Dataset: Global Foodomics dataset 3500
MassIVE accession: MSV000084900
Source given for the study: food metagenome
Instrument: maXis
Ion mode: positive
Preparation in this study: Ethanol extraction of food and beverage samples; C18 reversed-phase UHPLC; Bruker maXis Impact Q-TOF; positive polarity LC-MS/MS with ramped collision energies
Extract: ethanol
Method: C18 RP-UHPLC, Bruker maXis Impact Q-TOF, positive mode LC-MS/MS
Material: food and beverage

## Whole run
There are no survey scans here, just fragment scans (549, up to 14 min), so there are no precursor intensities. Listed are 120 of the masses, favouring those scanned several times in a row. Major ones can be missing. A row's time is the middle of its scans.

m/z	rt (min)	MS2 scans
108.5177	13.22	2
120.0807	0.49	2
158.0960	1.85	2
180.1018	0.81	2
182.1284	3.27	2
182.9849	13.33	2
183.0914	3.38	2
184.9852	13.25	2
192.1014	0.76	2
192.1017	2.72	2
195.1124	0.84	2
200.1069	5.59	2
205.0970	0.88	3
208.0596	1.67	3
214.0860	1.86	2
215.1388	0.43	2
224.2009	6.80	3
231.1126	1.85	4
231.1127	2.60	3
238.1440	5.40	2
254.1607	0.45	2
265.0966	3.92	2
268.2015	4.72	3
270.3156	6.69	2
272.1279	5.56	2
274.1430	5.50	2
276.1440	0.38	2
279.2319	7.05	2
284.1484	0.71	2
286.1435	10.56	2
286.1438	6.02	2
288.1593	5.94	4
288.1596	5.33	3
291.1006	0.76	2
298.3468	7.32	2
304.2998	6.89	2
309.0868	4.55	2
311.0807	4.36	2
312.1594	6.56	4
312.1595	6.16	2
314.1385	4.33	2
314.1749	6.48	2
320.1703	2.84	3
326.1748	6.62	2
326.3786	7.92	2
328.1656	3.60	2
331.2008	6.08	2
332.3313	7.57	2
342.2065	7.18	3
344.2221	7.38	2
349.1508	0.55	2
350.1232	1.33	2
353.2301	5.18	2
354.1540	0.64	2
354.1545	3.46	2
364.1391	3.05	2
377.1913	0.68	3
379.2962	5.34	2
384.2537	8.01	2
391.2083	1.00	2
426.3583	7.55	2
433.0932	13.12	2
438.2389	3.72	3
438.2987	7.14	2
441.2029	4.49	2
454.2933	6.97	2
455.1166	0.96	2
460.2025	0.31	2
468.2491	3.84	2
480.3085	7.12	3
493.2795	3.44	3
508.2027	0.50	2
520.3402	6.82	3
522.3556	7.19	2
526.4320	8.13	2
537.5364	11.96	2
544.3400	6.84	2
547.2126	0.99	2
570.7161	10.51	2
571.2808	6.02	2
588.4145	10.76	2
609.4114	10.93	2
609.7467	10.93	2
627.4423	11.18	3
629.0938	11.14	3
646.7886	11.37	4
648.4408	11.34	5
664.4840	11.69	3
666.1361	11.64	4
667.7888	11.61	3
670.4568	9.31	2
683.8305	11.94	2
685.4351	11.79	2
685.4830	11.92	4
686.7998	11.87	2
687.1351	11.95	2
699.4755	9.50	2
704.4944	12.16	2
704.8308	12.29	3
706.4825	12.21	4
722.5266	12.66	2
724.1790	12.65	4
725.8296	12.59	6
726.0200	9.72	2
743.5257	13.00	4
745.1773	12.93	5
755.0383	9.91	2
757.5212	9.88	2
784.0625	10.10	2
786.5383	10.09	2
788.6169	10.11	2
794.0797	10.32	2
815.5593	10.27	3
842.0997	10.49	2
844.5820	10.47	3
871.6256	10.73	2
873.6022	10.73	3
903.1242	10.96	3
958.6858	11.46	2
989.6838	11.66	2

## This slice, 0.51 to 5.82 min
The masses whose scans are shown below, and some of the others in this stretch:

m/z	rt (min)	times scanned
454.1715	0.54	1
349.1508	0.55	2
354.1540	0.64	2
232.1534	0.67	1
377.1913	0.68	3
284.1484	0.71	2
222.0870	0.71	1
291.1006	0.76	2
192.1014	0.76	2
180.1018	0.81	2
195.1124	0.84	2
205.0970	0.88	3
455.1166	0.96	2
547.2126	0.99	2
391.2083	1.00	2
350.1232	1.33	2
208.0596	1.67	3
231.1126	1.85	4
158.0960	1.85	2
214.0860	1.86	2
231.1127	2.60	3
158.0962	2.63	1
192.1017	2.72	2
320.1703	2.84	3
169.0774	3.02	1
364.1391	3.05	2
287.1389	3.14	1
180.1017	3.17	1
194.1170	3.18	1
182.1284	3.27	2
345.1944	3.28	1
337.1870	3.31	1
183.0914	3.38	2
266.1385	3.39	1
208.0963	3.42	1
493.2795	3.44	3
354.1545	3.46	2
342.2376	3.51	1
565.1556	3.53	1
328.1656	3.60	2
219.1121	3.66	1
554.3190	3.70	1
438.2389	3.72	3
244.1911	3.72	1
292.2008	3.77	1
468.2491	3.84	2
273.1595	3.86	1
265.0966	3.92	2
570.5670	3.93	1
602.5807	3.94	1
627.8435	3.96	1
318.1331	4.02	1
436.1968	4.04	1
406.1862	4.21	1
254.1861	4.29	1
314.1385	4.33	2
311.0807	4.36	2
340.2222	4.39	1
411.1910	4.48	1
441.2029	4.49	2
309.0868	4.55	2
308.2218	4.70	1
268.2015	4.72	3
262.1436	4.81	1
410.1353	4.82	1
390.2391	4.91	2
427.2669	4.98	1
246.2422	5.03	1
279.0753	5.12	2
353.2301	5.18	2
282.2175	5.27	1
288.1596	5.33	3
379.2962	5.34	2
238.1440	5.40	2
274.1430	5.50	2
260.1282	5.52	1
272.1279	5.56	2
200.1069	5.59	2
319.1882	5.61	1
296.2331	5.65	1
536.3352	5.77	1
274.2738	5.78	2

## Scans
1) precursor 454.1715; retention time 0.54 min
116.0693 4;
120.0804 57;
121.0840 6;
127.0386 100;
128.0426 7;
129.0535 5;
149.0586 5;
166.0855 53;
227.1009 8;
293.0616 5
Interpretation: Likely formula C21H27NO10 ([M+H]+, ion C21H28NO10+). This scan alone may not settle the call. Estimated probability 0.88.
Assigned peaks:
- 120.0804 C8H10N+
- 127.0386 C6H7O3+
- 129.0535 C6H9O3+
- 149.0586 C9H9O2+
- 166.0855 C9H12NO2+
Possible structures for C21H27NO10 [M+H]+ (probability):
- 11% OC1COC(OCC2OC(OCc3ccc4ccccc4n3)C(O)C(O)C2O)C(O)C1O (in silico)
- 3% OC1COC(OCC2OC(OCc3ccc4cccnc4c3)C(O)C(O)C2O)C(O)C1O (in silico)
- 86% not listed

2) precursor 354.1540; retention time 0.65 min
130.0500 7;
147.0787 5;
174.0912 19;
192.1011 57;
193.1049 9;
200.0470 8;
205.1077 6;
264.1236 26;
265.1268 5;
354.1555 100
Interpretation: The ion is C17H24NO7+. Estimated probability 0.99.
Assigned peaks:
- 130.0500 C5H8NO3+
- 174.0912 C11H12NO+
- 192.1011 C11H14NO2+
- 205.1077 C9H17O5+
- 264.1236 C14H18NO4+ (loss of C3H6O3)

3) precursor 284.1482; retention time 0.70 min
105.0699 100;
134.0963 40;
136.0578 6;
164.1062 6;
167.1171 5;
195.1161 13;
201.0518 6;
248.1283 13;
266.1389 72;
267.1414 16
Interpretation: Likely formula C14H21NO5 ([M+H]+, ion C14H22NO5+). Estimated probability 0.97.
Assigned peaks:
- 105.0699 C8H9+
- 134.0963 C9H12N+
- 164.1062 C10H14NO+
- 248.1283 C14H18NO3+ (loss of 2 H2O)
- 266.1389 C14H20NO4+ (loss of H2O)
Possible structures for C14H21NO5 [M+H]+ (probability):
- 14% 3,4,5,6-tetrahydroxy-2-(2-phenylethylamino)hexanal, O=CC(NCCc1ccccc1)C(O)C(O)C(O)CO
- 5% OCC1OC(O)(CNCCc2ccccc2)C(O)C1O (in silico)
- 5% OC1COC(O)(CNCCc2ccccc2)C(O)C1O (in silico)
- 3% OCC1(O)OC(CNCCc2ccccc2)C(O)C1O
- 73% not listed

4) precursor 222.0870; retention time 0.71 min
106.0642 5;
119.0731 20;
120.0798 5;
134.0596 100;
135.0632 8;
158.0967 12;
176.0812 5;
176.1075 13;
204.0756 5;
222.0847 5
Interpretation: Likely formula C10H11N3O3 ([M+H]+, ion C10H12N3O3+). Estimated probability 0.87.
Assigned peaks:
- 106.0642 C7H8N+
- 119.0731 C8H9N+•
- 120.0798 C8H10N+
- 134.0596 C8H8NO+ (loss of C2H4N2O2)
- 176.0812 C9H10N3O+ (loss of CH2O2)
- 204.0756 C10H10N3O2+ (loss of H2O)
- 222.0847 C10H12N3O3+ (precursor)

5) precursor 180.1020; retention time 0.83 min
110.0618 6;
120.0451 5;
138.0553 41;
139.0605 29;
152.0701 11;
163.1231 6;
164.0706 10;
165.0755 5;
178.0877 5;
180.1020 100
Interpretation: Ion formula probably C10H14NO2+. May be an in-source fragment. Estimated probability 0.75.
Assigned peaks:
- 120.0451 C7H6NO+ (loss of C3H8O)
- 138.0553 C7H8NO2+ (loss of C3H6)
- 152.0701 C8H10NO2+ (loss of C2H4)
- 164.0706 C9H10NO2+ (loss of CH4)
- 180.1020 C10H14NO2+ (precursor)

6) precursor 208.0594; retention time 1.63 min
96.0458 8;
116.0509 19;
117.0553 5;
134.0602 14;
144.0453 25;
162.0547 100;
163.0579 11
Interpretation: Ion formula probably C10H10NO4+. Another ion of the same compound would help confirm this. Estimated probability 0.60.
Assigned peaks:
- 134.0602 C8H8NO+ (loss of C2H2O3)
- 162.0547 C9H8NO2+ (loss of CH2O2)

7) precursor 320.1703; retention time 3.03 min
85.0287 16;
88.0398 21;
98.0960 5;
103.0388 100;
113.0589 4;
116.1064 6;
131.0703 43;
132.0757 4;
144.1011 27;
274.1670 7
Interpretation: Likely formula C14H25NO7 ([M+H]+, ion C14H26NO7+). Estimated probability 0.97.
Assigned peaks:
- 85.0287 C4H5O2+
- 88.0398 C3H6NO2+
- 98.0960 C6H12N+
- 103.0388 C4H7O3+
- 113.0589 C6H9O2+
- 116.1064 C6H14NO+
- 131.0703 C6H11O3+
- 144.1011 C7H14NO2+

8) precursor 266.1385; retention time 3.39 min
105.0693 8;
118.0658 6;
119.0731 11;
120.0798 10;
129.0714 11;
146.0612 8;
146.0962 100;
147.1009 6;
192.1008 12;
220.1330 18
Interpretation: The ion is C14H20NO4+. Estimated probability 1.00.
Assigned peaks:
- 105.0693 C8H9+
- 118.0658 C8H8N+
- 119.0731 C8H9N+•
- 120.0798 C8H10N+
- 146.0962 C10H12N+
- 192.1008 C11H14NO2+ (loss of C3H6O2)
- 220.1330 C13H18NO2+ (loss of CH2O2)

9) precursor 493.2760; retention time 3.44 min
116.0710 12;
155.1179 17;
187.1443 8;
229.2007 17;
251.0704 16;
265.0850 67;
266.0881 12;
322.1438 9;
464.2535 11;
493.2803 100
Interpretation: Small ions: 155.1179 C8H15N2O+, 116.0710 C5H10NO2+. Tentative formulas, best first: C23H37N6O6+, score 0.10.

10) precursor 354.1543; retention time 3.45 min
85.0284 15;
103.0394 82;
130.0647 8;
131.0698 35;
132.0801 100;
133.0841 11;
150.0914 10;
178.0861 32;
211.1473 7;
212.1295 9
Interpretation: Small ions: 150.0914 C9H12NO+, 132.0801 C9H10N+, 130.0647 C9H8N+, 103.0394 C4H7O3+, 85.0284 C4H5O2+.

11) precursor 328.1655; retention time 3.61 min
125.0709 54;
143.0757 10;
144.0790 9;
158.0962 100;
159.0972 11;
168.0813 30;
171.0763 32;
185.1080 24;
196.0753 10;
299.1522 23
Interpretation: Likely formula C18H21N3O3 ([M+H]+, ion C18H22N3O3+). Estimated probability 0.98.
Assigned peaks:
- 125.0709 C6H9N2O+
- 158.0962 C11H12N+
- 168.0813 C12H10N+
- 171.0763 C7H11N2O3+
- 196.0753 C13H10NO+
Possible structures for C18H21N3O3 [M+H]+ (probability):
- 17% CC1NC(C(=O)N2CCCC2C(=O)O)Cc2c1[nH]c1ccccc21 (in silico)
- 83% not listed

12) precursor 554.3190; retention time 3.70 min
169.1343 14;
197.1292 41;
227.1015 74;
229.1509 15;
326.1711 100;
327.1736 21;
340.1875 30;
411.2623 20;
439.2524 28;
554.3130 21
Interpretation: Likely formula C26H43N5O8 ([M+H]+, ion C26H44N5O8+). Estimated probability 0.95.
Assigned peaks:
- 197.1292 C10H17N2O2+
- 227.1015 C10H15N2O4+
- 326.1711 C15H24N3O5+
- 439.2524 C21H35N4O6+
- 554.3130 C26H44N5O8+ (precursor)

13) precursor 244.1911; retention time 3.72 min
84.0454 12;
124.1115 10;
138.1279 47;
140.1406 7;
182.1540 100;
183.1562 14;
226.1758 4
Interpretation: Ion formula probably C13H26NO3+. Estimated probability 0.83.
Assigned peaks:
- 124.1115 C8H14N+
- 138.1279 C9H16N+
- 182.1540 C11H20NO+ (loss of C2H6O2)

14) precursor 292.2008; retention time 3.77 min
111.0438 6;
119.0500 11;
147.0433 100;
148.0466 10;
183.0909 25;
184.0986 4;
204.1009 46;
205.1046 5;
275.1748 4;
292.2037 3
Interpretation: Likely formula C16H25N3O2 ([M+H]+, ion C16H26N3O2+). Estimated probability 0.93.
Assigned peaks:
- 111.0438 C6H7O2+
- 147.0433 C9H7O2+
- 204.1009 C12H14NO2+ (loss of C4H12N2)
- 292.2037 C16H26N3O2+ (precursor)
Possible structures for C16H25N3O2 [M+H]+ (probability):
- 18% p-Coumaroyl spermidine, NCCCNCCCCNC(=O)C=Cc1ccc(O)cc1
- 16% NCCCCNCCCNC(=O)C=Cc1ccc(O)cc1 (in silico)
- 66% not listed

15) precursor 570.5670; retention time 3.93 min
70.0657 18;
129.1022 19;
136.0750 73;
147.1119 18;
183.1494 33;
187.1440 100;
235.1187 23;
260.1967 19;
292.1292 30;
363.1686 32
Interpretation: Small ions: 147.1119 C6H15N2O2+, 129.1022 C6H13N2O+, 70.0657 C4H8N+.

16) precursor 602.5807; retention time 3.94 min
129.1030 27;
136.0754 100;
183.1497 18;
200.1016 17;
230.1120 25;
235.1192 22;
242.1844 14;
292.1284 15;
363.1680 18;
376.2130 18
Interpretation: Unknown.

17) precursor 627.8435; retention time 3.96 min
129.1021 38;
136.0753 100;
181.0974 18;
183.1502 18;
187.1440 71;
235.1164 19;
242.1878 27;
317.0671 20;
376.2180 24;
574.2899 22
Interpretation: Small ions: 129.1021 C6H13N2O+.

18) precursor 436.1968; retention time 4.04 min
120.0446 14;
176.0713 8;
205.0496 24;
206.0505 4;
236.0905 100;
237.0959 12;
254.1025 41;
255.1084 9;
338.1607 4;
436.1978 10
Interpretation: Ion formula probably C22H30NO8+. Another ion of the same compound would help confirm this. Estimated probability 0.56.
Assigned peaks:
- 205.0496 C11H9O4+
- 236.0905 C12H14NO4+
- 254.1025 C12H16NO5+
- 338.1607 C17H24NO6+ (loss of C5H6O2)
- 436.1978 C22H30NO8+ (precursor)

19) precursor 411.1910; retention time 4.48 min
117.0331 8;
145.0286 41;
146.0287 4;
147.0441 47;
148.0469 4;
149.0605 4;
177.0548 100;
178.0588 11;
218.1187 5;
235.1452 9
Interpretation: [M+H]+ of C23H26N2O5, probably COc1cc(C=CC(=O)NCCCCNC(=O)C=Cc2ccc(O)cc2)ccc1O. Estimated probability 0.72.
Assigned peaks:
- 117.0331 C8H5O+
- 145.0286 C9H5O2+
- 147.0441 C9H7O2+ coumaroyl acylium
- 177.0548 C10H9O3+ feruloyl acylium
Possible structures for C23H26N2O5 [M+H]+ (probability):
- 72% COc1cc(C=CC(=O)NCCCCNC(=O)C=Cc2ccc(O)cc2)ccc1O
- 4% Coumaroyl feruloylputrescine, COc1cc(C=CC(=O)N(CCCCN)C(=O)C=Cc2ccc(O)cc2)ccc1O
- 24% not listed

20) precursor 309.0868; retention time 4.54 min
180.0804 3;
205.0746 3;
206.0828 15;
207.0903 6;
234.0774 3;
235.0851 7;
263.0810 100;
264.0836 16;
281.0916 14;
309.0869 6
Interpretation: [M+H]+ of C17H12N2O4, probably Flazin, O=C(O)c1cc2c([nH]c3ccccc32)c(-c2ccc(CO)o2)n1. Estimated probability 0.81. Class: Harmala alkaloids.
Assigned peaks:
- 206.0828 C14H10N2+•
- 207.0903 C14H11N2+
- 235.0851 C15H11N2O+ (loss of C2H2O3)
- 263.0810 C16H11N2O2+ (loss of CH2O2)
- 281.0916 C16H13N2O3+ (loss of CO)
- 309.0869 C17H13N2O4+ (precursor)
Possible structures for C17H12N2O4 [M+H]+ (probability):
- 81% Flazin, O=C(O)c1cc2c([nH]c3ccccc32)c(-c2ccc(CO)o2)n1
- 19% not listed

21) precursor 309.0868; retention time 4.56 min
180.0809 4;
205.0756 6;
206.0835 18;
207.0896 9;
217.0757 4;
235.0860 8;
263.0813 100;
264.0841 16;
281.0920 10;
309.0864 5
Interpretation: [M+H]+ of C17H12N2O4, probably Flazin, O=C(O)c1cc2c([nH]c3ccccc32)c(-c2ccc(CO)o2)n1. Estimated probability 0.81.
Assigned peaks:
- 205.0756 C14H9N2+
- 206.0835 C14H10N2+•
- 235.0860 C15H11N2O+ (loss of C2H2O3)
- 263.0813 C16H11N2O2+ (loss of CH2O2)
- 281.0920 C16H13N2O3+ (loss of CO)
- 309.0864 C17H13N2O4+ (precursor)
Possible structures for C17H12N2O4 [M+H]+ (probability):
- 81% Flazin, O=C(O)c1cc2c([nH]c3ccccc32)c(-c2ccc(CO)o2)n1
- 19% not listed

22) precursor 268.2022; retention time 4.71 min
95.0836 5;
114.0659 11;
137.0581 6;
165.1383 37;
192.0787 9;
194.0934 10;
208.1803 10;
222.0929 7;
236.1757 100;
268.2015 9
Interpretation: Likely formula C14H25N3O2 ([M+H]+, ion C14H26N3O2+). Estimated probability 0.80.
Assigned peaks:
- 114.0659 C4H8N3O+
- 165.1383 C10H17N2+
- 208.1803 C12H22N3+ (loss of C2H4O2)
- 236.1757 C13H22N3O+ (loss of CH4O)
- 268.2015 C14H26N3O2+ (precursor)

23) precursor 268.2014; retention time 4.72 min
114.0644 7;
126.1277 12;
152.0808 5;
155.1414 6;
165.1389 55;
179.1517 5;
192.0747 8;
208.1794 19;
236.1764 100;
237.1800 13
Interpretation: Likely formula C14H25N3O2 ([M+H]+, ion C14H26N3O2+). Estimated probability 0.81.
Assigned peaks:
- 126.1277 C8H16N+
- 152.0808 C7H10N3O+
- 165.1389 C10H17N2+
- 236.1764 C13H22N3O+ (loss of CH4O)

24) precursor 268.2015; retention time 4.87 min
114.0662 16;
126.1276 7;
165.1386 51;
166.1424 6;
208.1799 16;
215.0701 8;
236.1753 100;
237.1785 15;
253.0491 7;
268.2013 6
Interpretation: Likely formula C14H25N3O2 ([M+H]+, ion C14H26N3O2+). Estimated probability 0.81.
Assigned peaks:
- 114.0662 C4H8N3O+
- 126.1276 C8H16N+
- 165.1386 C10H17N2+
- 208.1799 C12H22N3+ (loss of C2H4O2)
- 236.1753 C13H22N3O+ (loss of CH4O)
- 268.2013 C14H26N3O2+ (precursor)

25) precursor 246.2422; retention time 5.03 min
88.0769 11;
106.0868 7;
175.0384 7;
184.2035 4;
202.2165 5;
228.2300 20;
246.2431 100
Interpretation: The ion is C14H32NO2+. This scan alone may not settle the call.

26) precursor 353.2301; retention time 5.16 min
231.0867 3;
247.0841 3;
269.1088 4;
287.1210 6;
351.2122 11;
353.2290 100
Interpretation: Ion formula probably C18H34NaO5+.

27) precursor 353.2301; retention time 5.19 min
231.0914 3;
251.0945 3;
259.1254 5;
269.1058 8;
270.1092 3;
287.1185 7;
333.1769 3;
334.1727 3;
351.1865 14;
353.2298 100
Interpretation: Ion formula probably C18H34NaO5+. This scan alone may not settle the call.

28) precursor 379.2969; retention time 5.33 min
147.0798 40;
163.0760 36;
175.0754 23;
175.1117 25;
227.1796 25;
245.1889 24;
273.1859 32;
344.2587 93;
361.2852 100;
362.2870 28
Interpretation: Ion formula probably C22H39N2O3+. Estimated probability 0.54.
Assigned peaks:
- 147.0798 C10H11O+
- 163.0760 C10H11O2+
- 175.0754 C11H11O2+
- 175.1117 C12H15O+
- 245.1889 C17H25O+
- 344.2587 C22H34NO2+ (loss of H2O + NH3)
- 361.2852 C22H37N2O2+ (loss of H2O)

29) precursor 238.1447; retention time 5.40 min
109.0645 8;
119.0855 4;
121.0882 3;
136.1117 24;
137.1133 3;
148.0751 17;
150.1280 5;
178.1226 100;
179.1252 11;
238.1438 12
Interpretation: Likely formula C13H19NO3 ([M+H]+, ion C13H20NO3+). Estimated probability 0.86.
Assigned peaks:
- 109.0645 C7H9O+
- 119.0855 C9H11+
- 136.1117 C9H14N+
- 148.0751 C9H10NO+ (loss of C4H10O2)
- 150.1280 C10H16N+ (loss of C3H4O3)
- 178.1226 C11H16NO+ (loss of C2H4O2)
- 238.1438 C13H20NO3+ (precursor)

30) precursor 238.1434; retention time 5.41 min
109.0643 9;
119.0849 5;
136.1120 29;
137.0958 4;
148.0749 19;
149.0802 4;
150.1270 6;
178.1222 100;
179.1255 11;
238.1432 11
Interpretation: Likely formula C13H19NO3 ([M+H]+, ion C13H20NO3+). Estimated probability 0.86.
Assigned peaks:
- 109.0643 C7H9O+
- 119.0849 C9H11+
- 136.1120 C9H14N+
- 137.0958 C9H13O+
- 148.0749 C9H10NO+ (loss of C4H10O2)
- 150.1270 C10H16N+ (loss of C3H4O3)
- 178.1222 C11H16NO+ (loss of C2H4O2)
- 238.1432 C13H20NO3+ (precursor)

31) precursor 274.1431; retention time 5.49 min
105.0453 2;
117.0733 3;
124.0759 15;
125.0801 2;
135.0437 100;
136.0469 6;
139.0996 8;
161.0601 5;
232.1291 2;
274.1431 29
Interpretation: [M+H]+ of C16H19NO3, probably Piperamide-C5:1, O=C(C=CCCc1ccc2c(c1)OCO2)N1CCCC1. Estimated probability 0.71.
Assigned peaks:
- 124.0759 C7H10NO+ (piece *C=CC(=O)N1CCCC1)
- 135.0437 C8H7O2+ methylenedioxybenzyl or methoxybenzoyl
- 161.0601 C10H9O2+
- 274.1431 C16H20NO3+ (precursor)
Possible structures for C16H19NO3 [M+H]+ (probability):
- 71% Piperamide-C5:1, O=C(C=CCCc1ccc2c(c1)OCO2)N1CCCC1
- 29% not listed

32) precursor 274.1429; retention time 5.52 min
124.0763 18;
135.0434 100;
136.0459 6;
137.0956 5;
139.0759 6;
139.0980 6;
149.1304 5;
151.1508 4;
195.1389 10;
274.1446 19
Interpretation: Likely formula C16H19NO3 ([M+H]+, ion C16H20NO3+). This scan alone may not settle the call. Estimated probability 0.83.
Assigned peaks:
- 124.0763 C7H10NO+
- 135.0434 C8H7O2+
- 137.0956 C9H13O+
- 139.0759 C8H11O2+
- 274.1446 C16H20NO3+ (precursor)
Possible structures for C16H19NO3 [M+H]+ (probability):
- 20% Piperlonguminine, CC(C)CNC(=O)C=CC=Cc1ccc2c(c1)OCO2
- 5% Piperamide-C5:1, O=C(C=CCCc1ccc2c(c1)OCO2)N1CCCC1
- 75% not listed

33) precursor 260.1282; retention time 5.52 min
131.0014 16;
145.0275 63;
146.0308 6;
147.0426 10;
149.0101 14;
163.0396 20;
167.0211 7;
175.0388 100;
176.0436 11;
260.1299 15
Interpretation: Likely formula C15H17NO3 ([M+H]+, ion C15H18NO3+). This scan alone may not settle the call. Estimated probability 0.79.
Assigned peaks:
- 145.0275 C9H5O2+
- 163.0396 C9H7O3+ (loss of C6H11N)
- 175.0388 C10H7O3+ (loss of C5H11N)
- 260.1299 C15H18NO3+ (precursor)

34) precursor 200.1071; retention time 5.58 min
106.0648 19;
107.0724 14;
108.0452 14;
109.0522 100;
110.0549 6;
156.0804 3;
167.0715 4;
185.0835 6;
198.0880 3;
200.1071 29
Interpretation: [M+H]+ of C13H13NO; a weak lead is 3-(4-methylanilino)phenol, Cc1ccc(Nc2cccc(O)c2)cc1 or something close to it. Estimated probability 0.50. Class: Benzene and substituted derivatives.
Assigned peaks:
- 106.0648 C7H8N+ (loss of C6H6O)
- 107.0724 C7H9N+•
- 108.0452 C6H6NO+ (loss of C7H8)
- 109.0522 C6H7NO+•
- 200.1071 C13H14NO+ (precursor)

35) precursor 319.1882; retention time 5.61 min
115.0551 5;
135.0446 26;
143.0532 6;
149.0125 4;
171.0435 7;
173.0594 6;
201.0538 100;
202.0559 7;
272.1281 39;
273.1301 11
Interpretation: The ion is C17H28NaO4+. Another ion of the same compound would help confirm this. Some main peaks are unassigned, so the spectrum may be mixed.

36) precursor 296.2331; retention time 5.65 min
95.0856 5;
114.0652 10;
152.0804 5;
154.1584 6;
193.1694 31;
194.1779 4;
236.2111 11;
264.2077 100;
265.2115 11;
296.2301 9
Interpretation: Losses from the precursor: C2H4O2 to 236.2111. Tentative formulas, best first: C16H30N3O2+, score 0.52. If C16H30N3O2+: peaks explained: 264.2077 C15H26N3O+, 236.2111 C14H26N3+, 193.1694 C12H21N2+, 154.1584 C10H20N+, 114.0652 C4H8N3O+, 95.0856 C7H11+.

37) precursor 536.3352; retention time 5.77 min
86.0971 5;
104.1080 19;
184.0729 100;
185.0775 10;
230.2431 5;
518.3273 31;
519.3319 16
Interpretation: Likely formula C26H50NO8P ([M+H]+, ion C26H51NO8P+). Estimated probability 0.80. Class: Glycerophospholipids.
Assigned peaks:
- 86.0971 C5H12N+
- 184.0729 C5H15NO4P+

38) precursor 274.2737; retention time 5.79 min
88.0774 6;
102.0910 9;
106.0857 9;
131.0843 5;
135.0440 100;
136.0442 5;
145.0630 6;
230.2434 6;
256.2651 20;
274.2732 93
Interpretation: The ion is C16H36NO2+. This scan alone may not settle the call.

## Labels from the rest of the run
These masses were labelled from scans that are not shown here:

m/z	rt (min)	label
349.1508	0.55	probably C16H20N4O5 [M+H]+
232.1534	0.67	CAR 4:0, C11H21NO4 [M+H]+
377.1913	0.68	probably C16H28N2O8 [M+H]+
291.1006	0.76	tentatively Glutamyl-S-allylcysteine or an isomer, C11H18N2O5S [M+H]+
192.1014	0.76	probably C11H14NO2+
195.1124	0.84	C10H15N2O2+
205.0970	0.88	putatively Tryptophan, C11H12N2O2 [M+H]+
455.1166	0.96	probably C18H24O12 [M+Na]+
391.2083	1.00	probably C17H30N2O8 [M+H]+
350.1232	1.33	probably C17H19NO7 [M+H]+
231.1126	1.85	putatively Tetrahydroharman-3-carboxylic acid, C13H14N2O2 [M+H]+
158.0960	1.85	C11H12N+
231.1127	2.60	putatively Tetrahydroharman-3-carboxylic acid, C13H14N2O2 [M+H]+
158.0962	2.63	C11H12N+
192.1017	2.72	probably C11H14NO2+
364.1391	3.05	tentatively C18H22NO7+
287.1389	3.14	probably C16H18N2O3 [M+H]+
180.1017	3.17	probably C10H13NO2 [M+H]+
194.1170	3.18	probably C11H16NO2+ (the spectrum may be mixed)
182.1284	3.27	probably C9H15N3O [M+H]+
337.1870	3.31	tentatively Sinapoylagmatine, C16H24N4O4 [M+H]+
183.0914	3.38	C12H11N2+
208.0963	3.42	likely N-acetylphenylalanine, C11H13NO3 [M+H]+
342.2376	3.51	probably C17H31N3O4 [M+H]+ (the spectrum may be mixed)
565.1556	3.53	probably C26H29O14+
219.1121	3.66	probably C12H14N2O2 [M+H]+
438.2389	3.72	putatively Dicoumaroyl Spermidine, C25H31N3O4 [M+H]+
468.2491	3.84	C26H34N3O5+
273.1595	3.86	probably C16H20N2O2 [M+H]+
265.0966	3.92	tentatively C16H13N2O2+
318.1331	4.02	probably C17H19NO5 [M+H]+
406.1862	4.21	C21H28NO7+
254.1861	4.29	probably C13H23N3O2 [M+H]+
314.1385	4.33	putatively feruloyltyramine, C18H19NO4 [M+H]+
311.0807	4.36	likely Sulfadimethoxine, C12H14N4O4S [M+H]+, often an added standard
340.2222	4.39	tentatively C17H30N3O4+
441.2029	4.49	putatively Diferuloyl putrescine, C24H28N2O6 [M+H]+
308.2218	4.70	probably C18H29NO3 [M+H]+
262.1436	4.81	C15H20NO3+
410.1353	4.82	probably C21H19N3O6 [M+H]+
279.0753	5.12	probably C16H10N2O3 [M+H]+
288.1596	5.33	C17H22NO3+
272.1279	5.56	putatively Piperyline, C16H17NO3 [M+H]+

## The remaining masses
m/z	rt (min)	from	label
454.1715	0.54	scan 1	probably C21H27NO10 [M+H]+
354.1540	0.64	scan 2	C17H24NO7+
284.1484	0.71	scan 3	probably C14H21NO5 [M+H]+
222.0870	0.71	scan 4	probably C10H11N3O3 [M+H]+
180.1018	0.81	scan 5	tentatively C10H14NO2+
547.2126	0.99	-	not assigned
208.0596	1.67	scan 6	tentatively C10H10NO4+
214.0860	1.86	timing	probably [M+H-NH3]+ of the molecule that gives 231.1126 (putatively Tetrahydroharman-3-carboxylic acid)
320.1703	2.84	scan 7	probably C14H25NO7 [M+H]+
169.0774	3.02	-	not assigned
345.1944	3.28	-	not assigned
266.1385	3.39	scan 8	C14H20NO4+
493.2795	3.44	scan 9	not assigned
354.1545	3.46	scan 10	not assigned
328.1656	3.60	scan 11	probably C18H21N3O3 [M+H]+
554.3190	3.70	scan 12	probably C26H43N5O8 [M+H]+
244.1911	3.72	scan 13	tentatively C13H26NO3+
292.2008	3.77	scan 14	probably C16H25N3O2 [M+H]+
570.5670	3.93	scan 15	not assigned
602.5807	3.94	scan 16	not assigned
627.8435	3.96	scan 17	not assigned
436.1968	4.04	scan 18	tentatively C22H30NO8+
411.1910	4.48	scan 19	likely COc1cc(C=CC(=O)NCCCCNC(=O)C=Cc2ccc(O)cc2)ccc1O, C23H26N2O5 [M+H]+
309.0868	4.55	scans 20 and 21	likely Flazin, C17H12N2O4 [M+H]+
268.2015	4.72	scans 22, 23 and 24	probably C14H25N3O2 [M+H]+
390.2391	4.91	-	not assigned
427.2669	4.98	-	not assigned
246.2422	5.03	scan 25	probably C14H32NO2+
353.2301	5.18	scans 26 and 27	tentatively C18H34NaO5+
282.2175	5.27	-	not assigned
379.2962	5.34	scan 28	tentatively C22H39N2O3+
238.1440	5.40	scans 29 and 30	probably C13H19NO3 [M+H]+
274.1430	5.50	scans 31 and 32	likely Piperamide-C5:1, C16H19NO3 [M+H]+
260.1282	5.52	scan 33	probably C15H17NO3 [M+H]+
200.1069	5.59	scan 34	tentatively 3-(4-methylanilino)phenol or an isomer, C13H13NO [M+H]+
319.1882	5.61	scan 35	probably C17H28NaO4+ (the spectrum may be mixed)
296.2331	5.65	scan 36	not assigned
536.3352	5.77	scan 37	probably C26H50NO8P [M+H]+
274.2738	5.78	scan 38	probably C16H36NO2+

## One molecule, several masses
- At 1.85 min, 2 masses probably come from one molecule, putatively Tetrahydroharman-3-carboxylic acid (C13H14N2O2): 231.1126 [M+H]+ and 214.0860 [M+H-NH3]+.